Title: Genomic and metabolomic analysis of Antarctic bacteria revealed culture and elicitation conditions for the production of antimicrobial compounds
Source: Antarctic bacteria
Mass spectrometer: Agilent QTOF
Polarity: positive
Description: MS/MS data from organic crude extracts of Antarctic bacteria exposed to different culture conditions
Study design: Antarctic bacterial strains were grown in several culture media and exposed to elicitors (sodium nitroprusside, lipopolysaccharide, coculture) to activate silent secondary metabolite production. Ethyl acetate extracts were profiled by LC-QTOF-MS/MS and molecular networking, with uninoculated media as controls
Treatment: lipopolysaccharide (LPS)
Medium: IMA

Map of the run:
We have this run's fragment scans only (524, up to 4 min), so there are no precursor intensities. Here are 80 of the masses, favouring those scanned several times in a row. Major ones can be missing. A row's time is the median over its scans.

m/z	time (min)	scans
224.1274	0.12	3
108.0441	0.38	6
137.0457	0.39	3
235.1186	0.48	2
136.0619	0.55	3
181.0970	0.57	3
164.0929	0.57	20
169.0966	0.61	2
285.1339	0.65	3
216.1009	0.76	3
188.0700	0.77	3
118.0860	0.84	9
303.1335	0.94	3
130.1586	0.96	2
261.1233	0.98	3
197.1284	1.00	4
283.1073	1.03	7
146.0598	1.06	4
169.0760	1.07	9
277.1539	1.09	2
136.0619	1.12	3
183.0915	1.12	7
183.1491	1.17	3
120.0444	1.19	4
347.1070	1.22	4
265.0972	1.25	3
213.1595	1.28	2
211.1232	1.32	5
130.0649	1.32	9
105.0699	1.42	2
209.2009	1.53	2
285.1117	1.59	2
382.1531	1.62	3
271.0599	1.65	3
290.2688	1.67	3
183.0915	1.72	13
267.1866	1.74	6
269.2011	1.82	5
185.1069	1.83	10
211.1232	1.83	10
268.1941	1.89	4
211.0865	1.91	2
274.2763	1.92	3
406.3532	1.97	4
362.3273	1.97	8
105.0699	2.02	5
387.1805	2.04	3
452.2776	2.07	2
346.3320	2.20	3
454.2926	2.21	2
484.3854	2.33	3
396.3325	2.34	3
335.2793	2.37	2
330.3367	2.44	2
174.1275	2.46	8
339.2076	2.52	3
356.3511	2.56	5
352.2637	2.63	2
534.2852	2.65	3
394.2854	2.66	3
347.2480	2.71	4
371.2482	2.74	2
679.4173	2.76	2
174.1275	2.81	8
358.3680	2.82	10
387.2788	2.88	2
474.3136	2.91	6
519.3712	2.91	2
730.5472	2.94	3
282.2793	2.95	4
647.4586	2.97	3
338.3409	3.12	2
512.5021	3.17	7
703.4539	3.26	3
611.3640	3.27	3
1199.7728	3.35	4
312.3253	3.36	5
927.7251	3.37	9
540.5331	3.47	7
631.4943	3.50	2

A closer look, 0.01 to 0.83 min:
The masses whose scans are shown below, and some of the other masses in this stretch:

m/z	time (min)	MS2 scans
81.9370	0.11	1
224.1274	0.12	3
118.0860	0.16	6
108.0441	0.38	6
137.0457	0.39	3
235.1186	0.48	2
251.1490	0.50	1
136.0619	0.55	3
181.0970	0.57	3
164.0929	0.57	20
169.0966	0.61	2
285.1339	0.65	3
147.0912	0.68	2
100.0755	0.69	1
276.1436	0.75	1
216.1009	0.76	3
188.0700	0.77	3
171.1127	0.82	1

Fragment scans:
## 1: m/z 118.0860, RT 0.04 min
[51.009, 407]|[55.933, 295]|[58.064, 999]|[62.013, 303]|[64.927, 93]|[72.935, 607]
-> Composition C5H12NO2+; not identified further. Some main peaks are unassigned, so the spectrum may be mixed.

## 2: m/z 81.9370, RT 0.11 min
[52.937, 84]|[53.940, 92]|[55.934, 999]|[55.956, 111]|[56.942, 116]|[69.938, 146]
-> Likely inorganic or metal-containing ion.

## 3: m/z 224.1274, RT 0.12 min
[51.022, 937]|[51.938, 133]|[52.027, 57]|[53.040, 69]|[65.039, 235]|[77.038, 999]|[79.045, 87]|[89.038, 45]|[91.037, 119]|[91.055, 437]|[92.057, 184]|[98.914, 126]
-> Composition C12H18NO3+; not identified further. A better scan would help confirm this.
Peak formulas, by exact mass:
51.022 C4H3+
53.040 C4H5+
65.039 C5H5+
77.038 C6H5+
89.038 C7H5+
91.055 C7H7+

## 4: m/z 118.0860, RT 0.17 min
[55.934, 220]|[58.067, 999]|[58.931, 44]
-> Composition C5H12NO2+; not identified further. A better scan would help confirm this. Some main peaks are unassigned, so the spectrum may be mixed.

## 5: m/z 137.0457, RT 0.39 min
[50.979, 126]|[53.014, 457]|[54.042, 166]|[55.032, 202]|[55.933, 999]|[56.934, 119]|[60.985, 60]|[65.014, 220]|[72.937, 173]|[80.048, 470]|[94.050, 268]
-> Composition C5H5N4O+; not identified further. A better scan would help confirm this. Some main peaks are unassigned, so the spectrum may be mixed.

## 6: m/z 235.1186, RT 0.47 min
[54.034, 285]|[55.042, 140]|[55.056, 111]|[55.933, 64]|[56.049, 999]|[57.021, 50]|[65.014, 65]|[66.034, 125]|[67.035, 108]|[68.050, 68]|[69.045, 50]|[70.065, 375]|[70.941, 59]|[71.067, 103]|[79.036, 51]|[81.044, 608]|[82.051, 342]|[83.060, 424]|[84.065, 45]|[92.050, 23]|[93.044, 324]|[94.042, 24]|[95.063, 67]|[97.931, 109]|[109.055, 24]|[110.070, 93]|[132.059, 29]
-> Tentatively Cyclo(his-pro), O=C1C(Cc2cnc[nH]2)N=C(O)C2CCCN12 or a related isomer (C11H14N4O2, [M+H]+). Class: Carboxylic acids and derivatives.
Structure candidates for C11H14N4O2 [M+H]+, most likely first:
Cyclo(his-pro), O=C1C(Cc2cnc[nH]2)N=C(O)C2CCCN12 (0.35)
other (0.65)
Peak formulas, by exact mass:
54.034 C3H4N+
56.049 C3H6N+
65.014 C3HN2+
66.034 C4H4N+
68.050 C4H6N+
69.045 C3H5N2+
70.065 C4H8N+
81.044 C4H5N2+
83.060 C4H7N2+
93.044 C5H5N2+
110.070 C5H8N3+

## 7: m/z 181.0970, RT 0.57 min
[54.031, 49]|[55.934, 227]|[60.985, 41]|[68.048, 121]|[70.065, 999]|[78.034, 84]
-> Composition C9H13N2O2+; not identified further.
Peak formulas, by exact mass:
68.048 C4H6N+
70.065 C4H8N+
78.034 C5H4N+

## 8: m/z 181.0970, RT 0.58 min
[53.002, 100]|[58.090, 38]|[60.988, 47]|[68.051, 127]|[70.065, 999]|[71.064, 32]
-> Composition C9H13N2O2+; not identified further.
Peak formulas, by exact mass:
53.002 C3HO+
70.065 C4H8N+

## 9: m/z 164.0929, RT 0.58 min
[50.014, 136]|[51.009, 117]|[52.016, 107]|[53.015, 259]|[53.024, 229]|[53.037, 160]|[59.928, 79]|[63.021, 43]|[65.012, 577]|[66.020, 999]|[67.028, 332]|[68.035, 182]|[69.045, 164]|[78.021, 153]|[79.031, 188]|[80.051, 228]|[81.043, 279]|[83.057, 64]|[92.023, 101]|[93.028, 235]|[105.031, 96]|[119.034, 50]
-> Likely formula C7H9N5 ([M+H]+, ion C7H10N5+).
Structure candidates for C7H9N5 [M+H]+, most likely first:
6-dimethylaminopurine, CN(C)c1ncnc2nc[nH]c12 (0.43)
N,N-dimethylpurin-4-amine, CN(C)C12N=CN=CC1=NC=N2 (0.05)
other (0.52)
Peak formulas, by exact mass:
53.037 C4H5+
65.012 C3HN2+ loss of C4H9N3
67.028 C3H3N2+ loss of C4H7N3
69.045 C3H5N2+ loss of C4H5N3
81.043 C4H5N2+ loss of C3H5N3
92.023 C4H2N3+ loss of C3H8N2
119.034 C5H3N4+ loss of C2H7N

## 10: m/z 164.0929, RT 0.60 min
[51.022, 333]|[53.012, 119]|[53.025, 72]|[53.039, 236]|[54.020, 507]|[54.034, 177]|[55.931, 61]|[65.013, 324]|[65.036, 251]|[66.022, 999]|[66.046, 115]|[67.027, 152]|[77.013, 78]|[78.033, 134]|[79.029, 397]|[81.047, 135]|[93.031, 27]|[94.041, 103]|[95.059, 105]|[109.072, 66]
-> Likely formula C7H9N5 ([M+H]+, ion C7H10N5+).
Structure candidates, most likely first:
6-dimethylaminopurine, CN(C)c1ncnc2nc[nH]c12 as [M+H]+ (0.22)
3,9-dimethyladenine, Cn1cnc2c(N)nc[n+](C)c21 as [M]+ (0.06)
5,7-dimethyl-[1,2,4]triazolo[1,5-a]pyrimidin-2-amine, Cc1cc(C)n2nc(N)nc2n1 as [M+H]+ (0.03)
other (0.69)
Peak formulas, by exact mass:
51.022 C4H3+
53.012 C2HN2+
53.039 C4H5+
54.034 C3H4N+
65.013 C3HN2+ loss of C4H9N3
77.013 C4HN2+ loss of C3H9N3
78.033 C5H4N+ loss of C2H6N4
79.029 C4H3N2+ loss of C3H7N3
95.059 C5H7N2+ loss of C2H3N3

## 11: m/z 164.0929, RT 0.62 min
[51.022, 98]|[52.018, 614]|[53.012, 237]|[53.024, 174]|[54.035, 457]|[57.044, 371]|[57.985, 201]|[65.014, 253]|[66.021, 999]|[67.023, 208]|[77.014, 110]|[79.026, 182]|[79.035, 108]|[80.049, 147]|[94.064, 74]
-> Likely formula C7H9N5 ([M+H]+, ion C7H10N5+).
Structure candidates for C7H10N5 [M]+, most likely first:
3,9-dimethyladenine, Cn1cnc2c(N)nc[n+](C)c21 (0.11)
other (0.89)
Peak formulas, by exact mass:
51.022 C4H3+
52.018 C3H2N+
53.012 C2HN2+
54.035 C3H4N+
57.044 C2H5N2+
65.014 C3HN2+ loss of C4H9N3
77.014 C4HN2+ loss of C3H9N3
80.049 C5H6N+ loss of C2H4N4

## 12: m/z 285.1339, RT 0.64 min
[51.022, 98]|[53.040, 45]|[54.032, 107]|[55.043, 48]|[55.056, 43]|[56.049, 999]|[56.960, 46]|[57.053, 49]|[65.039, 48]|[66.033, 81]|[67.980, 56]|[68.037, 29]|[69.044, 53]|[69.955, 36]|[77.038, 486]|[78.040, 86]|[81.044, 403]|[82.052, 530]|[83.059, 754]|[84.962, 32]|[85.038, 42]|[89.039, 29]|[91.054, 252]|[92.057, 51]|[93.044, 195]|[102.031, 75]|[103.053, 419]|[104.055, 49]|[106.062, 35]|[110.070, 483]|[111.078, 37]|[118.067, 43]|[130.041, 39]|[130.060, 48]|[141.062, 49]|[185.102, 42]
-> Candidate ion formulas, none certain: C15H17N4O2+ 0.66. If right, neutral C15H16N4O2, [M+H]+. If C15H17N4O2+: fragments: 185.102 C7H13N4O2+, 130.060 C4H8N3O2+, 110.070 C5H8N3+, 103.053 C8H7+, 93.044 C5H5N2+, 91.054 C7H7+, 85.038 C3H5N2O+, 83.059 C4H7N2+, 81.044 C4H5N2+, 77.038 C6H5+, 69.044 C3H5N2+, 66.033 C4H4N+, 65.039 C5H5+, 56.049 C3H6N+, 55.056 C4H7+, 54.032 C3H4N+, 53.040 C4H5+, 51.022 C4H3+. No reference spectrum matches.

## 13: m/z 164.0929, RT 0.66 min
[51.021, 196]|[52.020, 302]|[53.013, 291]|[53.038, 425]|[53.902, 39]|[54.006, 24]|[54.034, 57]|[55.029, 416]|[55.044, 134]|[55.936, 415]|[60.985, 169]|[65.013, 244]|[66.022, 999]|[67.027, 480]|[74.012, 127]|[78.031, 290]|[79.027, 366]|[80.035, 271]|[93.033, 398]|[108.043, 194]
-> Likely formula C7H9N5 ([M+H]+, ion C7H10N5+).
Structure candidates, most likely first:
6-dimethylaminopurine, CN(C)c1ncnc2nc[nH]c12 as [M+H]+ (0.39)
3,9-dimethyladenine, Cn1cnc2c(N)nc[n+](C)c21 as [M]+ (0.13)
1-cyclobutyl-1,2-diisocyanoguanidine, [C-]#[N+]N=C(N)N([N+]#[C-])C1CCC1 as [M+H]+ (0.06)
other (0.42)
Peak formulas, by exact mass:
51.021 C4H3+
52.020 C3H2N+
53.013 C2HN2+
53.038 C4H5+
54.034 C3H4N+
55.029 C2H3N2+
65.013 C3HN2+ loss of C4H9N3

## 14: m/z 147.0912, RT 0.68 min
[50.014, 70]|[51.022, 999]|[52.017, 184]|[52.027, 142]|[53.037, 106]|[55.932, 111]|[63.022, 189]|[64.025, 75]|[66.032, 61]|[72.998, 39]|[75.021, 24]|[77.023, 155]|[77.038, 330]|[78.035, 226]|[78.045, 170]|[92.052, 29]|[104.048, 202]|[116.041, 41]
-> Tentatively Dimethylbenzimidazole, Cc1cc2nc[nH]c2cc1C (C9H10N2, [M+H]+).
Structure candidates for C9H10N2 [M+H]+, most likely first:
Dimethylbenzimidazole, Cc1cc2nc[nH]c2cc1C (0.51)
1,3-Dimethylpyrrolo[1,2-a]pyrazine, Cc1cn2cccc2c(C)n1 (0.06)
3,4-Dimethylpyrrolo[1,2-a]pyrazine, Cc1ncc2cccn2c1C (0.05)
other (0.38)
Peak formulas, by exact mass:
51.022 C4H3+ loss of C5H8N2
52.017 C3H2N+ loss of C6H9N
53.037 C4H5+ loss of C5H6N2
63.022 C5H3+ loss of C4H8N2
77.038 C6H5+ loss of C3H6N2
78.035 C5H4N+ loss of C4H7N
104.048 C7H6N+ loss of C2H5N

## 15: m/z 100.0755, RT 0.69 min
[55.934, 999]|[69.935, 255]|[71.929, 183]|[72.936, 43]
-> Tentative composition C5H10NO+. Some main peaks are unassigned, so the spectrum may be mixed.

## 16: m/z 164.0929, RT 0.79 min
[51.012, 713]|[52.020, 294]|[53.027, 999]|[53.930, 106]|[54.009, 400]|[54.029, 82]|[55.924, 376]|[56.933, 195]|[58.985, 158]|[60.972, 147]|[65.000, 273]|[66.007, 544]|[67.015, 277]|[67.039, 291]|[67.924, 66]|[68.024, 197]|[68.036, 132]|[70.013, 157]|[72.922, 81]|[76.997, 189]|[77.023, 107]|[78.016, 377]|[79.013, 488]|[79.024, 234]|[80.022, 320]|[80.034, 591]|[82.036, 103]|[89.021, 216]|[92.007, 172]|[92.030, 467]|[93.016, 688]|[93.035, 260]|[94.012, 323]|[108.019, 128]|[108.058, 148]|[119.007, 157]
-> Composition C7H10N5+; not identified further. A better scan would help confirm this. Some main peaks are unassigned, so the spectrum may be mixed.

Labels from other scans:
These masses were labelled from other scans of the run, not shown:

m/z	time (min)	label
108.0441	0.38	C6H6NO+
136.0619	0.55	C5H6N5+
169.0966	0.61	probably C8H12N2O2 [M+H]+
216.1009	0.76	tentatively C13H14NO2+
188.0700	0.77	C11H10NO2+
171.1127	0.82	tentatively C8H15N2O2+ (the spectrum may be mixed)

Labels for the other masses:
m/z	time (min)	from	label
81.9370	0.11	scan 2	probably an inorganic or metal-containing ion
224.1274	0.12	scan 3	probably C12H18NO3+
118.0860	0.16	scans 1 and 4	probably C5H12NO2+ (the spectrum may be mixed)
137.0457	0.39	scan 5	probably C5H5N4O+ (the spectrum may be mixed)
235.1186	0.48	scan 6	tentatively Cyclo(his-pro) or an isomer, C11H14N4O2 [M+H]+
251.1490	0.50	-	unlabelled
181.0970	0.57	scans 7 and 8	C9H13N2O2+
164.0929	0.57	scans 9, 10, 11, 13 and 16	probably C7H9N5 [M+H]+
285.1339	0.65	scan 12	unlabelled
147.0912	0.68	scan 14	tentatively Dimethylbenzimidazole, C9H10N2 [M+H]+
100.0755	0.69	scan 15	tentatively C5H10NO+ (the spectrum may be mixed)
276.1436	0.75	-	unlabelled